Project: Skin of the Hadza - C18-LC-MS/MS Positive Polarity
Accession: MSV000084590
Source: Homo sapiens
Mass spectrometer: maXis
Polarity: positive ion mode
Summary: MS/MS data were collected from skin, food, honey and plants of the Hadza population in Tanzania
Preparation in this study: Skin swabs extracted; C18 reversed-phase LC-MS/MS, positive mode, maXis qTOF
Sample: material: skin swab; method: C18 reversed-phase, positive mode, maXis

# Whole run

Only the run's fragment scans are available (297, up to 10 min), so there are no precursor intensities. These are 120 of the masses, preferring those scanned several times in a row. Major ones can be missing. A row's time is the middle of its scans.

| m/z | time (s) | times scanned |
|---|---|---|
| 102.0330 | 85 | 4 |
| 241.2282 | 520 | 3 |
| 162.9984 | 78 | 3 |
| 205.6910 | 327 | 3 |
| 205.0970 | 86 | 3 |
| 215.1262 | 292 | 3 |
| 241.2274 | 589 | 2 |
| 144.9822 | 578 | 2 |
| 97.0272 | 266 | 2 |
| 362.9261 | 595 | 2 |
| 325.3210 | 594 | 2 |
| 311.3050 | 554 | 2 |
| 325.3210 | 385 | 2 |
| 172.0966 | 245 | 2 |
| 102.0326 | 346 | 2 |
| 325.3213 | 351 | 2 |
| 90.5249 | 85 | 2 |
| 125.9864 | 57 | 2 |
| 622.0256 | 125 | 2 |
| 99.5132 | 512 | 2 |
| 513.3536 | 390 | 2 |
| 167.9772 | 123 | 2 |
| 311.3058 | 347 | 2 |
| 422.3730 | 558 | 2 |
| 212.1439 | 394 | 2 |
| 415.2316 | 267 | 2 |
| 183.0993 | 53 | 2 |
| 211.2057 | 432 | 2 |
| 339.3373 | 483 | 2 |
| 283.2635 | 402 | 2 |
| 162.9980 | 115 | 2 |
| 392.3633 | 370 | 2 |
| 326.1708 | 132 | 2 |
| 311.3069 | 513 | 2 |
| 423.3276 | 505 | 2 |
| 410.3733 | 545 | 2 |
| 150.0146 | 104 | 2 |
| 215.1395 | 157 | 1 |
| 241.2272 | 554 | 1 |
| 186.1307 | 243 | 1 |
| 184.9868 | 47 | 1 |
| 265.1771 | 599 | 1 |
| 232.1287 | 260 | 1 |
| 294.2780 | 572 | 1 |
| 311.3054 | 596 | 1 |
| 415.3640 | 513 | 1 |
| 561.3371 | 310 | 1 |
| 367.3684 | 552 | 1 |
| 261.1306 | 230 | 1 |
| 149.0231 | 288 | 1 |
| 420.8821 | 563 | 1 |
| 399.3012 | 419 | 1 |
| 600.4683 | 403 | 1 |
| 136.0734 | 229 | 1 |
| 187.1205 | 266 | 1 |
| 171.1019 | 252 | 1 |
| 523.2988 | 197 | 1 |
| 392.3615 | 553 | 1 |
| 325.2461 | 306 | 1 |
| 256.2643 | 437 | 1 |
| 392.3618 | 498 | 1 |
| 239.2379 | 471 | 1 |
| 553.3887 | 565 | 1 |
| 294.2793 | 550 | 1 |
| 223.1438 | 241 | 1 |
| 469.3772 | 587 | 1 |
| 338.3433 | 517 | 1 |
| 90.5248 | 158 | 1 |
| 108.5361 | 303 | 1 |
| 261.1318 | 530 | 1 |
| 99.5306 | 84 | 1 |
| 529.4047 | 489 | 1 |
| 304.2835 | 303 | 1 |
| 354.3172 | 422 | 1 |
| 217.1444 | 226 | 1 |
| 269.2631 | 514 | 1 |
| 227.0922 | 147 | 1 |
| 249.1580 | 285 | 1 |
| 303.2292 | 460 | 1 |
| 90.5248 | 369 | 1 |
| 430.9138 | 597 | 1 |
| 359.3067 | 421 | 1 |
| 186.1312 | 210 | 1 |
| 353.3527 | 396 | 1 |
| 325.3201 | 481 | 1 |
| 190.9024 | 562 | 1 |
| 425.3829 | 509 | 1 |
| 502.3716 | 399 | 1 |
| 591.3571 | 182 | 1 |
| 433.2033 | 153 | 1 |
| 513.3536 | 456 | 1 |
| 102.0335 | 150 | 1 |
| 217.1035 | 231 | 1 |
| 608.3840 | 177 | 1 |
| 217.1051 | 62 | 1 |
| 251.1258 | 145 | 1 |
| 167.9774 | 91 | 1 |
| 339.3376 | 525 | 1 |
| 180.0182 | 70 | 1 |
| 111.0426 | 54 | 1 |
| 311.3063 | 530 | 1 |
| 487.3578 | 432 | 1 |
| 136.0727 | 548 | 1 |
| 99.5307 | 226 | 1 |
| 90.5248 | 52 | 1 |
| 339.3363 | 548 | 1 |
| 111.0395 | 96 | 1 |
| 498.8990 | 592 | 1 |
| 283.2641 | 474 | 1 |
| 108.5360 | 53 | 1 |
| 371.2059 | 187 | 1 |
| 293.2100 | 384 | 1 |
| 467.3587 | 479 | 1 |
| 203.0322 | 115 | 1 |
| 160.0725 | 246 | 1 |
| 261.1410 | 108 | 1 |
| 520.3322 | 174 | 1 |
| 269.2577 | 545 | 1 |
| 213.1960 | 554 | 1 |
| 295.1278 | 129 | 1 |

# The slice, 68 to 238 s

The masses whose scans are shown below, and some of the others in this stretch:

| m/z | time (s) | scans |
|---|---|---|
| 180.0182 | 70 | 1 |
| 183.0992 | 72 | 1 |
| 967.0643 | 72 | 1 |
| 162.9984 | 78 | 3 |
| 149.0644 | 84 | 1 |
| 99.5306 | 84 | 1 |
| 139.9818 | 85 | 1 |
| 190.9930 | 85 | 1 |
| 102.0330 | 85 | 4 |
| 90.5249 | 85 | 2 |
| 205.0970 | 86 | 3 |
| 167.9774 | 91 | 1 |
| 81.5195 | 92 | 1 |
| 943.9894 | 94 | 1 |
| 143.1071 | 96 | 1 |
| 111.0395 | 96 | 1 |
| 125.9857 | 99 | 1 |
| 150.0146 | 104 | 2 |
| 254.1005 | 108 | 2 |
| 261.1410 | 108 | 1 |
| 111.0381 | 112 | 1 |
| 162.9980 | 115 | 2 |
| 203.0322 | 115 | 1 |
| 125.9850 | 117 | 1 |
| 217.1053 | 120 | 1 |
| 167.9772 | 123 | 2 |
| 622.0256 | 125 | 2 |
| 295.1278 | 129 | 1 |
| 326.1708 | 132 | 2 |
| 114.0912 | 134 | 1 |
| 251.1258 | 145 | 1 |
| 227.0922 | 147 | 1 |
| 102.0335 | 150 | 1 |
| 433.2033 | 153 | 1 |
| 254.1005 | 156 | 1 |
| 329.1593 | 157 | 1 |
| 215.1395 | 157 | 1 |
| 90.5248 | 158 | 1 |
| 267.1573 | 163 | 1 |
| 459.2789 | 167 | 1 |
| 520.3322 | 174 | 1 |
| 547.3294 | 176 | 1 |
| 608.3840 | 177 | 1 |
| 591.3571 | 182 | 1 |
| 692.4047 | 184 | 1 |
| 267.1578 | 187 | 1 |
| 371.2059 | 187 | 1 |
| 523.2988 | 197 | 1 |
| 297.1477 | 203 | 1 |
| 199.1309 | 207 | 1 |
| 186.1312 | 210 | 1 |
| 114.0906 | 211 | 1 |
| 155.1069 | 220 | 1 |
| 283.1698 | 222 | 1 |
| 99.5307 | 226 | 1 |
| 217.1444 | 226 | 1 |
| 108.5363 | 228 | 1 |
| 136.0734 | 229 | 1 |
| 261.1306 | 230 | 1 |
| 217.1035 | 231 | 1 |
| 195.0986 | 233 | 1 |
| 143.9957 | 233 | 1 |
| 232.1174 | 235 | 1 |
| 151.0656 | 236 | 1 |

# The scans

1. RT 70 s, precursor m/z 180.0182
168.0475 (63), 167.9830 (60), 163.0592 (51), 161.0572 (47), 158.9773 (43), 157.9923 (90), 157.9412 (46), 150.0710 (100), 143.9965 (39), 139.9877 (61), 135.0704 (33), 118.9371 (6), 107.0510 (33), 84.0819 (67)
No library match. No formula scored well. Mass differences fit 2 H2O to 143.9965.

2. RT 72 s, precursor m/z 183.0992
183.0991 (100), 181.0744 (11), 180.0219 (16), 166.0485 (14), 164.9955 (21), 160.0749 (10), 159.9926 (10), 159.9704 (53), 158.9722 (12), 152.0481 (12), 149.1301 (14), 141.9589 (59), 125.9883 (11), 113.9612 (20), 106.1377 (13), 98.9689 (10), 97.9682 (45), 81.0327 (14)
Best ion formula, uncertain: C6H11N6O+. This spectrum alone may not be enough to confirm it. Much of the strong signal is not assigned to this ion.

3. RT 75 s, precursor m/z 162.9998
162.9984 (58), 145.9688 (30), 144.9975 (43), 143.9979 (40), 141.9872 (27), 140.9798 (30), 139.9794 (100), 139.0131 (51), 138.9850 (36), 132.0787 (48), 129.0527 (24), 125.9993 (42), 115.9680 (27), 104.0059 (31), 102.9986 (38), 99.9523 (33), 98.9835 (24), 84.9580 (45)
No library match. No formula scored well. Mass differences fit CH2O2 + H2O to 98.9835.

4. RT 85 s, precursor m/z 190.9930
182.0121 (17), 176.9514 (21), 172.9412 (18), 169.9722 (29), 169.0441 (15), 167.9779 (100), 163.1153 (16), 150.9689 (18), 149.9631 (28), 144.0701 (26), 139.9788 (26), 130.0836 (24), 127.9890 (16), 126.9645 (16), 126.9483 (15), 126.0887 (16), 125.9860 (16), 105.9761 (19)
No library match. No formula scored well.

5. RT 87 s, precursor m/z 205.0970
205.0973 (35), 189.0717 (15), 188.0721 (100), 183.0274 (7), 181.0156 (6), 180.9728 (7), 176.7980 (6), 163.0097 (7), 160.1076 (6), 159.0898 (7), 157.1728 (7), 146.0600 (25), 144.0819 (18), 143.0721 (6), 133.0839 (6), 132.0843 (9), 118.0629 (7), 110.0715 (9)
Likely Tryptophan, NC(Cc1c[nH]c2ccccc12)C(=O)O (C11H12N2O2, [M+H]+). Likely class: Indoles and derivatives.
Annotated peaks:
144.0819 C10H10N+ (loss of CH3NO2)
146.0600 C9H8NO+ (loss of C2H5NO)
188.0721 C11H10NO2+ (loss of NH3)
205.0973 C11H13N2O2+ precursor
Structure candidates for C11H12N2O2 [M+H]+, most likely first:
Tryptophan, NC(Cc1c[nH]c2ccccc12)C(=O)O (85%)
not listed (15%)

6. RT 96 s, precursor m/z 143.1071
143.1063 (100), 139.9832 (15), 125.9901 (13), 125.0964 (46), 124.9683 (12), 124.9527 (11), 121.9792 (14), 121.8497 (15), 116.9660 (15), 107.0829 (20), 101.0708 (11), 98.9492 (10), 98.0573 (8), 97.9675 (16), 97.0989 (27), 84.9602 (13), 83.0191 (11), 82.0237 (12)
The ion is C8H15O2+.

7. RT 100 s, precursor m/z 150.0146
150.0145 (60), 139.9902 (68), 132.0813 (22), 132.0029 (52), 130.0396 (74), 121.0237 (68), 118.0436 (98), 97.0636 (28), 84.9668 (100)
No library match. No formula scored well. Mass differences fit H2O to 132.0029.

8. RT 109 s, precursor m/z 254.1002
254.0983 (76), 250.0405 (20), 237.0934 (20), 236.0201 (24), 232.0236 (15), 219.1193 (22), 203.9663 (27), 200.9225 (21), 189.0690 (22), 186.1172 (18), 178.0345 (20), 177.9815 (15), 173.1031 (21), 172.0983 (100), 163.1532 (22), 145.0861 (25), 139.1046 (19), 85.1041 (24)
Best ion formula, uncertain: C10H17NNaO5+. Another ion of the same compound would help confirm this. Much of the strong signal is not assigned to this ion.

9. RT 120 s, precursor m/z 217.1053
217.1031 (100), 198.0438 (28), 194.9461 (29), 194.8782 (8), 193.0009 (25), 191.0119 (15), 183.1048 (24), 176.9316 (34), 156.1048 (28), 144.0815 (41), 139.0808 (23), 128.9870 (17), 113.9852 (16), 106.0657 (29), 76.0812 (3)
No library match. No formula scored well. Fragments with one fitting formula: 106.0657 C7H8N+.

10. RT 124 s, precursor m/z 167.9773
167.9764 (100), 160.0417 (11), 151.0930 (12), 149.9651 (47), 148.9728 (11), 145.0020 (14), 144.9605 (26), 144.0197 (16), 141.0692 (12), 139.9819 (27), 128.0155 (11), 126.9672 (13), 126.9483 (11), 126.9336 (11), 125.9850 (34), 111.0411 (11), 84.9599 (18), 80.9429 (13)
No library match. No formula scored well. Mass differences fit CO to 139.9819.

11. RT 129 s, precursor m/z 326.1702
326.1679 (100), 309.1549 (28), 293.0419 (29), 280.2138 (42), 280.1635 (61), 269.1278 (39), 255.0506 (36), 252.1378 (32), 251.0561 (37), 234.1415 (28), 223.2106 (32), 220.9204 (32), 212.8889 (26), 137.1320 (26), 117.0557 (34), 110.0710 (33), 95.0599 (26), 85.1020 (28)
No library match. No formula scored well. Mass differences fit CH2O2 to 280.1635. Fragments with one fitting formula: 85.1020 C6H13+.

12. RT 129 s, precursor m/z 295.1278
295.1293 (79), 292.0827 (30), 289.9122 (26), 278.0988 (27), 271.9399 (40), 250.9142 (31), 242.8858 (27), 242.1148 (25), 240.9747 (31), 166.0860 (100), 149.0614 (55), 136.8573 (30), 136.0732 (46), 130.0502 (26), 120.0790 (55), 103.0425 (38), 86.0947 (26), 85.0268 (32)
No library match. Ranked ion formulas (unconfirmed): C14H19N2O5+, score 0.47. Mass differences fit C5H7NO3 to 166.0860. Fragments with one fitting formula: 130.0502 C5H8NO3+.

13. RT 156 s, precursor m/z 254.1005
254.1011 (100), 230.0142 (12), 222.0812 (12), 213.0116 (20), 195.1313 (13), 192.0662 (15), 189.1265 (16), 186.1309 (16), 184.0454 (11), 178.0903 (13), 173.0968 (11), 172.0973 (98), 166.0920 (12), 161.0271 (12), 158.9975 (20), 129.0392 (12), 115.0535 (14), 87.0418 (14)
The ion is C10H17NNaO5+. This scan alone may not settle the call.

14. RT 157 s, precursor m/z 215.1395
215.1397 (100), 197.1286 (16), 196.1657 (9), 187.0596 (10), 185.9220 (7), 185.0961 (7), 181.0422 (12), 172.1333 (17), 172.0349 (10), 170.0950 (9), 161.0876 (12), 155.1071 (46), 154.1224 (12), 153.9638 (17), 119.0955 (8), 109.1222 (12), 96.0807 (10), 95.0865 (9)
Best ion formula, uncertain: C10H19N2O3+.

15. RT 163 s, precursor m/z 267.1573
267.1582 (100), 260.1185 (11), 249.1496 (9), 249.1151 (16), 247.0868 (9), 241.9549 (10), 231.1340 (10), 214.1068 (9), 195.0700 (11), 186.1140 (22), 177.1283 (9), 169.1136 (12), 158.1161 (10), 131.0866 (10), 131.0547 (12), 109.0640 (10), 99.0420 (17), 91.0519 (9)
Best ion formula, uncertain: C15H23O4+. This spectrum alone may not be enough to confirm it.

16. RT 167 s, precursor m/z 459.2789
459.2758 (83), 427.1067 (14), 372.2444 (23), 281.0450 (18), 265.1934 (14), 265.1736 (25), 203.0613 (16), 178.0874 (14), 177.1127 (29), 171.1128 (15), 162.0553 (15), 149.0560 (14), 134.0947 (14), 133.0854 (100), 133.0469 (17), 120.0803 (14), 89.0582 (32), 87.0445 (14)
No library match. No formula scored well. Fragments with one fitting formula: 87.0445 C4H7O2+.

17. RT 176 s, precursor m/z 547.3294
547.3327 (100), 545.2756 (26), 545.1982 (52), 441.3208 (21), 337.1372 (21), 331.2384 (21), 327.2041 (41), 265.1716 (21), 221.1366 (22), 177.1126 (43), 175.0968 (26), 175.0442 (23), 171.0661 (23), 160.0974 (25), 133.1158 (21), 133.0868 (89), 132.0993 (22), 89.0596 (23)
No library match. No formula scored well. Fragments with one fitting formula: 89.0596 C4H9O2+.

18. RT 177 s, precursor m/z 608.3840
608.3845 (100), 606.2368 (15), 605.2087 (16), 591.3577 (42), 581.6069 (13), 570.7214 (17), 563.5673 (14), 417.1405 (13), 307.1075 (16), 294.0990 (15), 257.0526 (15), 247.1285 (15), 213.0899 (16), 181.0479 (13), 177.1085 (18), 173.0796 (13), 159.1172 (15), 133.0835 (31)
Best ion formula, uncertain: C26H58NO14+. This scan alone may not settle the call.

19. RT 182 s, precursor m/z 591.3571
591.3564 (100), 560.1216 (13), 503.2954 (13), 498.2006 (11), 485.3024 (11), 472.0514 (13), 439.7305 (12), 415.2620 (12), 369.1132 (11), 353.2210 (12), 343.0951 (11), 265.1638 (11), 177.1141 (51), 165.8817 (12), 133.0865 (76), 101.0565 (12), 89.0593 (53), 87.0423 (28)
Likely HO-PEG13-OH, OCCOCCOCCOCCOCCOCCOCCOCCOCCOCCOCCOCCOCCO (C26H54O14, [M+H]+).

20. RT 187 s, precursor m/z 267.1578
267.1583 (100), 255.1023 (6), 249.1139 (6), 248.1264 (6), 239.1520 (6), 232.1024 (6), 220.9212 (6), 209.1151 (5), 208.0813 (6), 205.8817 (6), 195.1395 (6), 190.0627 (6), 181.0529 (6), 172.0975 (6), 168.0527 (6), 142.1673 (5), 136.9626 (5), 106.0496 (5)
Best ion formula, uncertain: C15H23O4+. This spectrum alone may not be enough to confirm it.

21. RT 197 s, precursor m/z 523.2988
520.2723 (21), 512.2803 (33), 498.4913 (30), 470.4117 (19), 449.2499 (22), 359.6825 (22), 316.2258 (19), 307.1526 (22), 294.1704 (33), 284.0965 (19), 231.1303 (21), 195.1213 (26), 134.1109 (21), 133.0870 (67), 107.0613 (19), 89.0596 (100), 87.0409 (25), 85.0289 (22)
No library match. No formula scored well. Fragments with one fitting formula: 89.0596 C4H9O2+, 85.0289 C4H5O2+.

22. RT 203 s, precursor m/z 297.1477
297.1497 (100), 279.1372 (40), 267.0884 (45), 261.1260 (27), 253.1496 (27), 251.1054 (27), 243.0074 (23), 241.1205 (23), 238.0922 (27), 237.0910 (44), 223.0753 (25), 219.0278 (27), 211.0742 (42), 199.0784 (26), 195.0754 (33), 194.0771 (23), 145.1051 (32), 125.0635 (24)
Best ion formula, uncertain: C19H21O3+. This scan alone may not settle the call. Much of the strong signal is not assigned to this ion.

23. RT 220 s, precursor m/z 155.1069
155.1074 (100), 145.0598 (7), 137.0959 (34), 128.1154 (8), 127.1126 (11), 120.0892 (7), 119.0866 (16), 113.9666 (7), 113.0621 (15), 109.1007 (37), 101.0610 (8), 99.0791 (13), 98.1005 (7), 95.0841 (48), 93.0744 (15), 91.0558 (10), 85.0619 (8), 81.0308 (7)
The ion is C9H15O2+.

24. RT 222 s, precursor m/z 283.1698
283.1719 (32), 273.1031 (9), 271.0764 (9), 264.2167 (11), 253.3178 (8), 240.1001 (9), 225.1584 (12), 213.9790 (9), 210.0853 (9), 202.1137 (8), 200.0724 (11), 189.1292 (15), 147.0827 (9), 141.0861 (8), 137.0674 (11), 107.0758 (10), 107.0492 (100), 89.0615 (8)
Ion C19H23O2+, likely [M+H]+ of C19H22O2; structure open.
Annotated peaks:
107.0492 C7H7O+
189.1292 C13H17O+ (loss of C6H6O)
283.1719 C19H23O2+ precursor

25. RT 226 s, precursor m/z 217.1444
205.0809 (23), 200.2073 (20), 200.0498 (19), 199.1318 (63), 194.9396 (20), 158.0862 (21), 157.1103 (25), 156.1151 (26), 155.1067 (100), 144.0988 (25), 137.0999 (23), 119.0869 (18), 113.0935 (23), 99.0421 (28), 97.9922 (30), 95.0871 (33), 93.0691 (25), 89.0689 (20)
Ion C11H21O4+, likely [M+H]+ of C11H20O4; structure open.

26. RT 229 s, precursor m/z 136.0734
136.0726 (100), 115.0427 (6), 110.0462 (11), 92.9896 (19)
Best ion formula, uncertain: C6H11NNaO+. Another ion of the same compound would help confirm this.

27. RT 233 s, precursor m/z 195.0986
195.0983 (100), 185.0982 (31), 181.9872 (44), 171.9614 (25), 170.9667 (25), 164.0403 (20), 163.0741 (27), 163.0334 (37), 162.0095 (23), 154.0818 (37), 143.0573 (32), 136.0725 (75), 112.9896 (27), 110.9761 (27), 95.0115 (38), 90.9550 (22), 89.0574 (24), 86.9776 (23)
Best ion formula, uncertain: C9H16NaO3+. Another ion of the same compound would help confirm this. Much of the strong signal is not assigned to this ion.

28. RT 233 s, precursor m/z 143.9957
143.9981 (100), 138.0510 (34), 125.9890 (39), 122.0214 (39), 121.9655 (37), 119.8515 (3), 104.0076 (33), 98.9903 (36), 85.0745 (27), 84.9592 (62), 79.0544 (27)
Likely inorganic or metal-containing ion. This scan alone may not settle the call.

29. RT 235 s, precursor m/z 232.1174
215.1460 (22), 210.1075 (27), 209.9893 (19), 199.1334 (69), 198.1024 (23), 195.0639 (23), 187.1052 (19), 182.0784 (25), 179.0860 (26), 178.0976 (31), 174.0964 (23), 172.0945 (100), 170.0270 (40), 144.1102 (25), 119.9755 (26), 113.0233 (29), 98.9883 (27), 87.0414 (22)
Best ion formula, uncertain: C10H18NO5+. This scan alone may not settle the call. Much of the strong signal is not assigned to this ion.

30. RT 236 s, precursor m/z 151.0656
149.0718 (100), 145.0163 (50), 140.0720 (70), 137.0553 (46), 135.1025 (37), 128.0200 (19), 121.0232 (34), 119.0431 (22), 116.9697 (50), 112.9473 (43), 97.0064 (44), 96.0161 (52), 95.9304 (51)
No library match. No formula scored well.

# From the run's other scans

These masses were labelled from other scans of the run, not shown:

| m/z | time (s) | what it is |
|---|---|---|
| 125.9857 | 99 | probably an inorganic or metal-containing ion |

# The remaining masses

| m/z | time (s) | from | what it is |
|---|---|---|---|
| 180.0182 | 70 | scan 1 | no label |
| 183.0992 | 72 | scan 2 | tentatively C6H11N6O+ (the spectrum may be mixed) |
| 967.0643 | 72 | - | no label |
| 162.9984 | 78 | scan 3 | no label |
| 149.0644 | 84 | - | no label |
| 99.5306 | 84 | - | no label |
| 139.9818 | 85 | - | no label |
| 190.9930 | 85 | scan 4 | no label |
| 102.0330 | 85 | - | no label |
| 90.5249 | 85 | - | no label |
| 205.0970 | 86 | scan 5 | likely Tryptophan, C11H12N2O2 [M+H]+ |
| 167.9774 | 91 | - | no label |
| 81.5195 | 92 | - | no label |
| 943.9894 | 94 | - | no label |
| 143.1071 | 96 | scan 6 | probably C8H15O2+ |
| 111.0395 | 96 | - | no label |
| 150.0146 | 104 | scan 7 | no label |
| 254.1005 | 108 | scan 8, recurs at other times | tentatively C10H17NNaO5+ (the spectrum may be mixed) (perhaps background, or a peak's tail) |
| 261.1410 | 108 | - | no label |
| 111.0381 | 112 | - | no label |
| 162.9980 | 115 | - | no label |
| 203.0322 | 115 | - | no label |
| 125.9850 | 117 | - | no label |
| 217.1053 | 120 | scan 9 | no label |
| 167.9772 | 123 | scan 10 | no label |
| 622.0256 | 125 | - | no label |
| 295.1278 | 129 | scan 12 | no label |
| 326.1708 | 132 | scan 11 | no label |
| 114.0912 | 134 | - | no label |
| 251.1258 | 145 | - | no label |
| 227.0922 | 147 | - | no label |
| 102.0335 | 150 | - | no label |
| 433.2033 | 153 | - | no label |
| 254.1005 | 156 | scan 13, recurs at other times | probably C10H17NNaO5+ (perhaps background, or a peak's tail) |
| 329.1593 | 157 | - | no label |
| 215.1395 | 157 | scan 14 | tentatively C10H19N2O3+ |
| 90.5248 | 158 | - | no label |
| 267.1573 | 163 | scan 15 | tentatively C15H23O4+ |
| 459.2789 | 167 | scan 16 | no label |
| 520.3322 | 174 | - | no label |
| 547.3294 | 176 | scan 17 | no label |
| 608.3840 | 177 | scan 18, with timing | probably [M+NH4]+ of the molecule that gives 591.3571 (likely HO-PEG13-OH), usually a lab contaminant |
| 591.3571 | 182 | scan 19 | likely HO-PEG13-OH, C26H54O14 [M+H]+, usually a lab contaminant |
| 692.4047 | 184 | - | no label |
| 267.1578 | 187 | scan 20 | tentatively C15H23O4+ |
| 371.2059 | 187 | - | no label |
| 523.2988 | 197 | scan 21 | no label |
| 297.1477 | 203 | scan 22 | tentatively C19H21O3+ (the spectrum may be mixed) |
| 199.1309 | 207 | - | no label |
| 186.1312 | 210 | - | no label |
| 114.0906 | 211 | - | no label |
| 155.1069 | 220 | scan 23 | probably C9H15O2+ |
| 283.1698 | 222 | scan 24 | probably C19H22O2 [M+H]+ |
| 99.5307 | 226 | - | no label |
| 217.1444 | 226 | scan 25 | probably C11H20O4 [M+H]+ |
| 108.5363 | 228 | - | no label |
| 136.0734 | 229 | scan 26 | tentatively C6H11NNaO+ |
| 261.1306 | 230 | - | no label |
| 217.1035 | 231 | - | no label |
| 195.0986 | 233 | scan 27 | tentatively C9H16NaO3+ (the spectrum may be mixed) |
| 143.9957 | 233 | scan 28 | probably an inorganic or metal-containing ion |
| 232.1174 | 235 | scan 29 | tentatively C10H18NO5+ (the spectrum may be mixed) |
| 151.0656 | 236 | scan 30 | no label |

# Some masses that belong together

- At 182 s, 2 masses probably come from one molecule, likely HO-PEG13-OH (C26H54O14), usually a lab contaminant: 591.3571 [M+H]+ and 608.3840 [M+NH4]+.